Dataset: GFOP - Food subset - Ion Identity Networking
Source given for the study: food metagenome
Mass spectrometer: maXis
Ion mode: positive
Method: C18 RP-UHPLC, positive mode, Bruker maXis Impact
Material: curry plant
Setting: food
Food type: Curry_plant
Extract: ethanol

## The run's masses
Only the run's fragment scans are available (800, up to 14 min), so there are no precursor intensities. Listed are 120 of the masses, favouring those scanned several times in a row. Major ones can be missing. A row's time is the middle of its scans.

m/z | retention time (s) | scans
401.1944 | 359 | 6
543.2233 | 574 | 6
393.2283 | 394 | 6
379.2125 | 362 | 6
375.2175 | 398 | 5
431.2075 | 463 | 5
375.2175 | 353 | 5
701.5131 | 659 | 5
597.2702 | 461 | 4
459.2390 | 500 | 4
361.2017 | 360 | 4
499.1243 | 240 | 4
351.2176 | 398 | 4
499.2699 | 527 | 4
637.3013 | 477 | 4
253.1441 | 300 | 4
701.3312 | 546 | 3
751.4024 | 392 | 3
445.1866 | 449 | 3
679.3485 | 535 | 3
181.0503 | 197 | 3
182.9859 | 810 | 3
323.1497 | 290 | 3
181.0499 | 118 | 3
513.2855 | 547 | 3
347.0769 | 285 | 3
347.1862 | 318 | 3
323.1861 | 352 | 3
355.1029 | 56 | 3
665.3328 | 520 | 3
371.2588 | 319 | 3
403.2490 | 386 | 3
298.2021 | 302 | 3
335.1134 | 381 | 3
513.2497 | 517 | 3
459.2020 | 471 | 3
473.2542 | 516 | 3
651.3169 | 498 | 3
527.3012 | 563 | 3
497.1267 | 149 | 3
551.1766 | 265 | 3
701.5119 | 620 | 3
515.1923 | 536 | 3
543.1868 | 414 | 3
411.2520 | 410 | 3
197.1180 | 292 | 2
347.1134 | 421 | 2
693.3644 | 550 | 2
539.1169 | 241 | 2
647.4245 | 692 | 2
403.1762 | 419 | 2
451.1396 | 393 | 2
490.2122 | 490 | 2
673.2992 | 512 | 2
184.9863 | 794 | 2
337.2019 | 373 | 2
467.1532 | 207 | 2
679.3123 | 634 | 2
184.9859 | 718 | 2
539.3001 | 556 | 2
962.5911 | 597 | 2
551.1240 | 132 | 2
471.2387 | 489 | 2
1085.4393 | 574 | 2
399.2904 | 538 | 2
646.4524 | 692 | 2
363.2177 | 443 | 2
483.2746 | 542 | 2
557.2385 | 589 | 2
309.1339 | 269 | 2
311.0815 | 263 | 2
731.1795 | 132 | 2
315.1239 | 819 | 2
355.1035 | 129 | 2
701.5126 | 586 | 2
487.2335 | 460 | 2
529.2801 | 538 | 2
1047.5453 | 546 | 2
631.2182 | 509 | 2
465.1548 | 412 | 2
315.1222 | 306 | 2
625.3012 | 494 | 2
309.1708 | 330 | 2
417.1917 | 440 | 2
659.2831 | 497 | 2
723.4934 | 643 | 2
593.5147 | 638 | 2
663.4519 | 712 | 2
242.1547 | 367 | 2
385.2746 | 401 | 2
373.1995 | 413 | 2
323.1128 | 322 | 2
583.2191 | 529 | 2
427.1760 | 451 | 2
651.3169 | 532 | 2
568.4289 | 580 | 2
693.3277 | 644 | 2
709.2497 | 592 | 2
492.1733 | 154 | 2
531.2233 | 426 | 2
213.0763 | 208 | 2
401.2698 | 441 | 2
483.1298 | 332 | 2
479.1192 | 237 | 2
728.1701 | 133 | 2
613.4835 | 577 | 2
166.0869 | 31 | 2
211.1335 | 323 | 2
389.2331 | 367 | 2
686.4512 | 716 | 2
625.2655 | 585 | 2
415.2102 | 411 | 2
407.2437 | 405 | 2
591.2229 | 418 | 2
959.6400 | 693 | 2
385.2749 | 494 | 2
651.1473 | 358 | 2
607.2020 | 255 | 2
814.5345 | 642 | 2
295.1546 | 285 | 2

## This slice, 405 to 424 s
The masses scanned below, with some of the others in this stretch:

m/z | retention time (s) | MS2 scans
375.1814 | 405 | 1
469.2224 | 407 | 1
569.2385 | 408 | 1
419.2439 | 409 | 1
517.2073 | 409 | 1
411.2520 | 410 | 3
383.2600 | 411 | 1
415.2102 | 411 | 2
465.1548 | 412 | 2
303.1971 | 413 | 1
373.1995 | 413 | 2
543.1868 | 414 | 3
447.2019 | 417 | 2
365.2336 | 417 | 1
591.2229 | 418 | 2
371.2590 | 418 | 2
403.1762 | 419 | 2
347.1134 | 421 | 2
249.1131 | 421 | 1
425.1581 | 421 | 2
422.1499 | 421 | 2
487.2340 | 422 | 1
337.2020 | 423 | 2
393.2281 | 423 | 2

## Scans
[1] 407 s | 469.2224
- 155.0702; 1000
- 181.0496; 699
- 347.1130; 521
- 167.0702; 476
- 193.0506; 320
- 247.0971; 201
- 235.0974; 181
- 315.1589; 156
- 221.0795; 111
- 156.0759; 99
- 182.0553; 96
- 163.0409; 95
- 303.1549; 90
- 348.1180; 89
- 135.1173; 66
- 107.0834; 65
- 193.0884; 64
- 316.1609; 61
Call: Ion C27H33O7+, likely [M+H]+ of C27H32O7; structure open.
Annotated peaks:
  135.1173 C10H15+
  181.0496 C9H9O4+
  193.0506 C10H9O4+
  235.0974 C13H15O4+
  247.0971 C14H15O4+
  315.1589 C19H23O4+
  347.1130 C18H19O7+

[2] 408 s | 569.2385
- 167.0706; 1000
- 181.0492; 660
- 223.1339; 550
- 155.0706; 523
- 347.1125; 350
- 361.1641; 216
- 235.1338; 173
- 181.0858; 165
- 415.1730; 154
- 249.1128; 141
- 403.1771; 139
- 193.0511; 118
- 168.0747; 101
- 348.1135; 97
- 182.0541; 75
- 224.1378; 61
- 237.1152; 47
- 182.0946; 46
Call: Ion C31H37O10+, likely [M+H]+ of C31H36O10; structure open.
Annotated peaks:
  181.0492 C9H9O4+
  181.0858 C10H13O3+
  193.0511 C10H9O4+
  223.1339 C13H19O3+
  235.1338 C14H19O3+
  249.1128 C14H17O4+
  347.1125 C18H19O7+
  361.1641 C20H25O6+
  403.1771 C22H27O7+

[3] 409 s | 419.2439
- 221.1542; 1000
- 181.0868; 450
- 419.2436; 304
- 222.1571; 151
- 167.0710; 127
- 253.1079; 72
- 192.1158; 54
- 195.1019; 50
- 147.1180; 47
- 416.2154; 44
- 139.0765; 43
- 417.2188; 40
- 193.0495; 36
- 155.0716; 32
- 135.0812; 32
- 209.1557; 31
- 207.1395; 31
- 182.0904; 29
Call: Tentative composition C24H35O6+.
Annotated peaks:
  139.0765 C8H11O2+
  147.1180 C11H15+
  181.0868 C10H13O3+
  195.1019 C11H15O3+
  221.1542 C14H21O2+
  253.1079 C13H17O5+
  419.2436 precursor

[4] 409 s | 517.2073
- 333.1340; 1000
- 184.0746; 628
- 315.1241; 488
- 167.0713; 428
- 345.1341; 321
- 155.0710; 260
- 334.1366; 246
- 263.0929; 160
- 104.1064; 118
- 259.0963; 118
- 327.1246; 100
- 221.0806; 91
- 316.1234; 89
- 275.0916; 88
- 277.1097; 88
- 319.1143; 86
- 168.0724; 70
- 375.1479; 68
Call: By mass alone: 104.1064 C5H14NO+.

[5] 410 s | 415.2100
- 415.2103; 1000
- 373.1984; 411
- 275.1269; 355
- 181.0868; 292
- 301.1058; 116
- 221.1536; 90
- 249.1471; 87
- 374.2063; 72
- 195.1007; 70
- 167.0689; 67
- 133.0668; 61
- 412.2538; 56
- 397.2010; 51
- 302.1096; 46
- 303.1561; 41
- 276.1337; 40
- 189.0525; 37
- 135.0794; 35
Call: Tentative composition C22H32NaO6+.
Annotated peaks:
  181.0868 C10H13O3+
  189.0525 C9H10NaO3+
  195.1007 C9H16NaO3+
  221.1536 C14H21O2+
  249.1471 C13H22NaO3+
  301.1058 C15H18NaO5+
  303.1561 C16H24NaO4+
  373.1984 C20H30NaO5+ (loss of C2H2O)
  374.2063 C20H31NaO5+•
  397.2010 C22H30NaO5+ (loss of H2O)
  415.2103 precursor

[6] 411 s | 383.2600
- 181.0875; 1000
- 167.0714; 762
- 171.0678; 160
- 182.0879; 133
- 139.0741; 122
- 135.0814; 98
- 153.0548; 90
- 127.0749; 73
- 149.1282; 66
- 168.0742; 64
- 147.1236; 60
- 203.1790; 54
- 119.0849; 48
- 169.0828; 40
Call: Tentative composition C25H35O3+.

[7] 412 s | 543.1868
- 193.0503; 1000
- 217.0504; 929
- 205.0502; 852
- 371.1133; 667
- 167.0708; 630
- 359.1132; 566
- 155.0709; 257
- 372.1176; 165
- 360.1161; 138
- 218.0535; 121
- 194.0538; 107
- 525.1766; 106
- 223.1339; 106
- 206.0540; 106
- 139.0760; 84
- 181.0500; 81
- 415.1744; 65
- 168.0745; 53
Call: Ion C28H31O11+, likely [M+H]+ of C28H30O11; structure open.
Annotated peaks:
  139.0760 C8H11O2+
  181.0500 C9H9O4+
  193.0503 C10H9O4+
  205.0502 C11H9O4+
  217.0504 C12H9O4+
  223.1339 C13H19O3+
  359.1132 C19H19O7+
  371.1133 C20H19O7+
  415.1744 C23H27O7+
  525.1766 C28H29O10+ (loss of H2O)

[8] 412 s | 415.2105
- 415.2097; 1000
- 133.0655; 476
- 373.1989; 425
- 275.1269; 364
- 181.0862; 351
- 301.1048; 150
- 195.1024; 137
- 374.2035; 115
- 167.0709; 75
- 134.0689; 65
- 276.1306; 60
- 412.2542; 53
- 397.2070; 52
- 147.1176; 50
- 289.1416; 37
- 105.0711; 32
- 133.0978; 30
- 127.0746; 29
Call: Tentative composition C22H32NaO6+.
Annotated peaks:
  133.0655 C9H9O+
  147.1176 C11H15+
  181.0862 C10H13O3+
  195.1024 C11H15O3+
  289.1416 C15H22NaO4+
  301.1048 C15H18NaO5+
  373.1989 C20H30NaO5+ (loss of C2H2O)
  415.2097 precursor

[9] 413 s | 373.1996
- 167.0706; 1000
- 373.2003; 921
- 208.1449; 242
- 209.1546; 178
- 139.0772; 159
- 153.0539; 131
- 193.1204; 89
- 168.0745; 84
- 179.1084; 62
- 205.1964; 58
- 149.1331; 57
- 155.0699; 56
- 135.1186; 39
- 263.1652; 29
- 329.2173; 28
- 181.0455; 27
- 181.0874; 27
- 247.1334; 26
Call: Ion C20H30NaO5+, likely [M+Na]+ of C20H30O5; structure open. This ion alone may not settle the call.
Annotated peaks:
  149.1331 C11H17+
  193.1204 C10H18NaO2+
  205.1964 C15H25+
  209.1546 C13H21O2+
  373.2003 precursor

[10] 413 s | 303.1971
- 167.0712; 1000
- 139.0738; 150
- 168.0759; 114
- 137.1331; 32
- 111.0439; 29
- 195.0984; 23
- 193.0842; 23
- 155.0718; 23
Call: Ion C19H27O3+, likely [M+H]+ of C19H26O3; structure open.
Possible structures for C19H26O3 [M+H]+ (probability):
  COc1cc2c(cc1OC)OC1(C=CC(C(C)C)CC1)CC2: 0.14
  something else: 0.86

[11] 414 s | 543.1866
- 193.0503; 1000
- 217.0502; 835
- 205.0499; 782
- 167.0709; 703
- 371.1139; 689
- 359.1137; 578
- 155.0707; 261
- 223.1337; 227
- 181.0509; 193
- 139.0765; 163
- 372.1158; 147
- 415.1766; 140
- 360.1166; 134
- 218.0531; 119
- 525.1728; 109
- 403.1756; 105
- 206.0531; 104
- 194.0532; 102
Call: Ion C28H31O11+, likely [M+H]+ of C28H30O11; structure open.
Annotated peaks:
  139.0765 C8H11O2+
  181.0509 C9H9O4+
  193.0503 C10H9O4+
  205.0499 C11H9O4+
  217.0502 C12H9O4+
  223.1337 C13H19O3+
  359.1137 C19H19O7+
  371.1139 C20H19O7+
  403.1756 C22H27O7+
  415.1766 C23H27O7+

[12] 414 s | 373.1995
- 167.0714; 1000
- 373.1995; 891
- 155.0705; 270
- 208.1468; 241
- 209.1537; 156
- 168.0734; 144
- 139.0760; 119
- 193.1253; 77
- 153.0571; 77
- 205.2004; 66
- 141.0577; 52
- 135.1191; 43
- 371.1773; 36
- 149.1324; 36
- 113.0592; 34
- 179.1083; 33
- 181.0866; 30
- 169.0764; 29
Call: Ion C20H30NaO5+, likely [M+Na]+ of C20H30O5; structure open. This ion alone may not settle the call.
Annotated peaks:
  139.0760 C8H11O2+
  208.1468 C13H20O2+•
  209.1537 C13H21O2+
  373.1995 precursor

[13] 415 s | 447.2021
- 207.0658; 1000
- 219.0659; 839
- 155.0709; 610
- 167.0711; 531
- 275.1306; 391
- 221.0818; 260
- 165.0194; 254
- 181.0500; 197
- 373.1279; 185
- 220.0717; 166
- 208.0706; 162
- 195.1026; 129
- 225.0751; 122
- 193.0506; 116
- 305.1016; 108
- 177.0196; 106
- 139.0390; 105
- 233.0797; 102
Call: Ion C24H31O8+, likely [M+H]+ of C24H30O8; structure open.
Annotated peaks:
  139.0390 C7H7O3+
  165.0194 C8H5O4+
  177.0196 C9H5O4+
  181.0500 C9H9O4+
  193.0506 C10H9O4+
  195.1026 C11H15O3+
  207.0658 C11H11O4+
  219.0659 C12H11O4+
  221.0818 C12H13O4+
  225.0751 C11H13O5+
  305.1016 C16H17O6+
  373.1279 C20H21O7+ (loss of C4H10O)

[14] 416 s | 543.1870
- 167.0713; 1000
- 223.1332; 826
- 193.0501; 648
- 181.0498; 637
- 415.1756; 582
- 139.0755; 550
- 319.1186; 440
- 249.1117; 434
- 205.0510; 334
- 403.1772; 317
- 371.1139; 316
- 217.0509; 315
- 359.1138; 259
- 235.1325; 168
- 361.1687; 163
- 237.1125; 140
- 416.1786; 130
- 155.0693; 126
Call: Ion C28H31O11+, likely [M+H]+ of C28H30O11; structure open.
Annotated peaks:
  139.0755 C8H11O2+
  181.0498 C9H9O4+
  193.0501 C10H9O4+
  205.0510 C11H9O4+
  217.0509 C12H9O4+
  223.1332 C13H19O3+
  235.1325 C14H19O3+
  237.1125 C13H17O4+
  249.1117 C14H17O4+
  319.1186 C17H19O6+
  359.1138 C19H19O7+
  371.1139 C20H19O7+
  403.1772 C22H27O7+
  415.1756 C23H27O7+

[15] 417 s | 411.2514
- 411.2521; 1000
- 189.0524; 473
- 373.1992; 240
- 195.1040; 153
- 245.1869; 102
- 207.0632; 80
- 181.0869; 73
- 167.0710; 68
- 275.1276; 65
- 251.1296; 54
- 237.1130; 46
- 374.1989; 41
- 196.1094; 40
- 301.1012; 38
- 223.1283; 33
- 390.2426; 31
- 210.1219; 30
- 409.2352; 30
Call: Tentative composition C24H36NaO4+.
Annotated peaks:
  181.0869 C10H13O3+
  189.0524 C9H10NaO3+
  207.0632 C9H12NaO4+
  237.1130 C13H17O4+
  245.1869 C15H26NaO+
  251.1296 C14H19O4+
  411.2521 precursor

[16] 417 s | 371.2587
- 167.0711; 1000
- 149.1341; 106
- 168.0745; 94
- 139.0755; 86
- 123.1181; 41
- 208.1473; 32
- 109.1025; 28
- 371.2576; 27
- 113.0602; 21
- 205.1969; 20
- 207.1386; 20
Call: Composition C24H35O3+; not identified further.
Annotated peaks:
  123.1181 C9H15+
  139.0755 C8H11O2+
  371.2576 precursor

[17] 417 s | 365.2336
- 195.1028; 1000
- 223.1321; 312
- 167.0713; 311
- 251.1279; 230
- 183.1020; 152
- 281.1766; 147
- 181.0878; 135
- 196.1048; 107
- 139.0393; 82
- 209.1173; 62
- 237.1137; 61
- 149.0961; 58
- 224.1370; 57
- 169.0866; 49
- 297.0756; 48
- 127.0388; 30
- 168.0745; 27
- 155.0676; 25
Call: Tentative composition C21H33O5+.
Annotated peaks:
  139.0393 C7H7O3+
  149.0961 C10H13O+
  169.0866 C9H13O3+
  183.1020 C10H15O3+
  195.1028 C11H15O3+
  209.1173 C12H17O3+
  223.1321 C13H19O3+
  237.1137 C13H17O4+
  251.1279 C14H19O4+
  281.1766 C16H25O4+ (loss of C5H8O)

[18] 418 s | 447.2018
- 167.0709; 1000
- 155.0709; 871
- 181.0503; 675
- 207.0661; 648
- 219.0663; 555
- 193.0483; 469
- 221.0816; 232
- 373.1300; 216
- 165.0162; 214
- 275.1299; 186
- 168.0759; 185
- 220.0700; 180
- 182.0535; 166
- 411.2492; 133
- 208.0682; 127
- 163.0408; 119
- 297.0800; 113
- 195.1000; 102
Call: Ion C24H31O8+, likely [M+H]+ of C24H30O8; structure open.
Annotated peaks:
  181.0503 C9H9O4+
  207.0661 C11H11O4+
  219.0663 C12H11O4+
  221.0816 C12H13O4+
  275.1299 C16H19O4+
  373.1300 C20H21O7+ (loss of C4H10O)

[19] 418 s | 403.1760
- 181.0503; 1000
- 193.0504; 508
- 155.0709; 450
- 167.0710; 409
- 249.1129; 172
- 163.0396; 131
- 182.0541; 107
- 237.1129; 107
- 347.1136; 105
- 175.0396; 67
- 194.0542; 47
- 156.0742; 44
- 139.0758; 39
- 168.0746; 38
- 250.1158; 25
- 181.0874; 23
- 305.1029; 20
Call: C22H26O7, [M+H]+: Arzanol or an isomer (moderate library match). CCc1oc(=O)c(Cc2c(O)c(CC=C(C)C)c(O)c(C(C)=O)c2O)c(O)c1C.
Annotated peaks:
  181.0503 C9H9O4+
  193.0504 C10H9O4+
  237.1129 C13H17O4+
  249.1129 C14H17O4+
  305.1029 C16H17O6+ (loss of C6H10O)
  347.1136 C18H19O7+ (loss of C4H8)

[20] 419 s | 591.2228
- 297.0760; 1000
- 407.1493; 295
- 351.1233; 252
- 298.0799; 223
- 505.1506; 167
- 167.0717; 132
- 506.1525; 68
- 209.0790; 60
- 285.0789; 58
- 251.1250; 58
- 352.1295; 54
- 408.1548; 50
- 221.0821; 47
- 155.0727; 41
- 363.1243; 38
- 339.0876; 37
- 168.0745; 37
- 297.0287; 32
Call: Ion C31H36NaO10+, likely [M+Na]+ of C31H36O10; structure open. This ion alone may not settle the call.
Annotated peaks:
  209.0790 C9H14NaO4+
  221.0821 C12H13O4+
  251.1250 C12H20NaO4+
  297.0760 C17H13O5+
  351.1233 C21H19O5+

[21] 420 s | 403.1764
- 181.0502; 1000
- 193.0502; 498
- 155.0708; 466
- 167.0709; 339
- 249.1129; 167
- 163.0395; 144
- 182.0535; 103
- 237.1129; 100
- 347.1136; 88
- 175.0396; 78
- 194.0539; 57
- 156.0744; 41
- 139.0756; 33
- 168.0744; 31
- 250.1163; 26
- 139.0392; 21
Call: Tentative: Arzanol (C22H26O7, [M+H]+), O=c1oc(CC)c(C)c(O)c1Cc1c(O)c(CC=C(C)C)c(O)c(C(C)=O)c1O, or a close isomer.
Annotated peaks:
  181.0502 C9H9O4+
  193.0502 C10H9O4+
  237.1129 C13H17O4+
  249.1129 C14H17O4+
  347.1136 C18H19O7+ (loss of C4H8)

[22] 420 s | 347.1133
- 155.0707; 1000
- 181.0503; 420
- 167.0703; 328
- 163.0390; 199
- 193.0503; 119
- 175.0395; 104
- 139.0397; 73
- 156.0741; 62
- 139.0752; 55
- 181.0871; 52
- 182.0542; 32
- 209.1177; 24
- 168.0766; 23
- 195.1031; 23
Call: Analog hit: Arzanol | CCc1oc(=O)c(Cc2c(O)c(CC=C(C)C)c(O)c(C(C)=O)c2O)c(O)c1C | [M+H]+ | delta -56.0626 | -C4H8. So [M+H]+ of C18H18O7. The link is tentative.
Annotated peaks:
  163.0390 C9H7O3+
  175.0395 C10H7O3+
  181.0503 C9H9O4+
  193.0503 C10H9O4+

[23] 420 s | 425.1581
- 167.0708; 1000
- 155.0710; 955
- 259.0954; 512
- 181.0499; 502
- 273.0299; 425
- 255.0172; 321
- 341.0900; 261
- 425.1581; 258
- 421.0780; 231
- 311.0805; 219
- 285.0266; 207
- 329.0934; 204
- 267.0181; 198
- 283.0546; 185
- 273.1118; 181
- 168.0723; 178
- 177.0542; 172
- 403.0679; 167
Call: Appears at about the same time as scan 19, and the two masses fit one molecule, C22H26O7, as [M+H]+ there and [M+Na]+ here. Tentatively Arzanol, CCc1oc(=O)c(Cc2c(O)c(CC=C(C)C)c(O)c(C(C)=O)c2O)c(O)c1C or a related isomer (C22H26O7, [M+Na]+). Likely class: Organooxygen compounds. This ion alone may not settle the call.
Annotated peaks:
  177.0542 C10H9O3+
  181.0499 C9H9O4+
  259.0954 C13H16NaO4+
  425.1581 precursor

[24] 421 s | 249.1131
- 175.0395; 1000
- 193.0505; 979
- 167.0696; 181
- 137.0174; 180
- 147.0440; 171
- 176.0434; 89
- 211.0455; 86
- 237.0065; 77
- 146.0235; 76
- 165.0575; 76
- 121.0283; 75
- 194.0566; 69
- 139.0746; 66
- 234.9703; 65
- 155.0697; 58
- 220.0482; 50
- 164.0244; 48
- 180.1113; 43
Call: Tentative composition C14H17O4+. Possibly formed in the source.
Annotated peaks:
  121.0283 C7H5O2+
  147.0440 C9H7O2+
  175.0395 C10H7O3+ (loss of C4H10O)
  193.0505 C10H9O4+ (loss of C4H8)

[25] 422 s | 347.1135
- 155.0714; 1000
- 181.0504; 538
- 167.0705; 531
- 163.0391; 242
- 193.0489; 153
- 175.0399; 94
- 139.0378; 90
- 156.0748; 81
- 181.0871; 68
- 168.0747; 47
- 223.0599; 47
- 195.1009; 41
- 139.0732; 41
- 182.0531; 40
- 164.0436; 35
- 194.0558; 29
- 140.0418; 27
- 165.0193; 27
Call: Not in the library, but it fragments like Arzanol (CCc1oc(=O)c(Cc2c(O)c(CC=C(C)C)c(O)c(C(C)=O)c2O)c(O)c1C) offset by -56.0626 = -C4H8. Likely C18H18O7, observed as [M+H]+. The scaffold is a hypothesis.
Annotated peaks:
  163.0391 C9H7O3+
  175.0399 C10H7O3+
  181.0504 C9H9O4+
  193.0489 C10H9O4+

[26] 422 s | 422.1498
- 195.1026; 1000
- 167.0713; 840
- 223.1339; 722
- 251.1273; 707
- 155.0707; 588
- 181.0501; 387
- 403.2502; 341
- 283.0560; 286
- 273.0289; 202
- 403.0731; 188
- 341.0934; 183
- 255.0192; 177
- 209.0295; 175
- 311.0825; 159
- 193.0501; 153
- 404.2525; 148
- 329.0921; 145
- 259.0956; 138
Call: Unknown.

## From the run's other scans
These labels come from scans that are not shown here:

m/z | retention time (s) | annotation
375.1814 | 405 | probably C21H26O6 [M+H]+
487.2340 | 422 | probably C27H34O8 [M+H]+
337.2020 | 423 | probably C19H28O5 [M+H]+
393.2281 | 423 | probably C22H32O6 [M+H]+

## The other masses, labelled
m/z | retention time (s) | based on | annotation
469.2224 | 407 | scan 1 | probably C27H32O7 [M+H]+
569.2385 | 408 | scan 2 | probably C31H36O10 [M+H]+
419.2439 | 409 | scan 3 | tentatively C24H35O6+
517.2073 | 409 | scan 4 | not assigned
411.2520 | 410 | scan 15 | tentatively C24H36NaO4+
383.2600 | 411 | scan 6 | tentatively C25H35O3+
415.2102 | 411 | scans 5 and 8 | tentatively C22H32NaO6+
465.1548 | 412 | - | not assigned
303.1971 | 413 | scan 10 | probably C19H26O3 [M+H]+
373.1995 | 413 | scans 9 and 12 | probably C20H30O5 [M+Na]+
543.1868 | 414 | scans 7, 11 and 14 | probably C28H30O11 [M+H]+
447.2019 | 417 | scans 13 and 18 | probably C24H30O8 [M+H]+
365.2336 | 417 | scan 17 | tentatively C21H33O5+
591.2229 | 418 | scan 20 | probably C31H36O10 [M+Na]+
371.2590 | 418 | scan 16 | C24H35O3+
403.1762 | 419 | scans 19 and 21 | tentatively Arzanol or an isomer, C22H26O7 [M+H]+
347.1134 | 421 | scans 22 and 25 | probably C18H18O7 [M+H]+
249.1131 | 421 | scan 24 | tentatively C14H17O4+
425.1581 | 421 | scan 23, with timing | probably [M+Na]+ of the molecule that gives 403.1762 (tentatively Arzanol or an isomer)
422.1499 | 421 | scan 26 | not assigned

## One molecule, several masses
- At 419 s, 2 masses probably come from one molecule, tentatively Arzanol or an isomer (C22H26O7): 403.1762 [M+H]+ and 425.1581 [M+Na]+.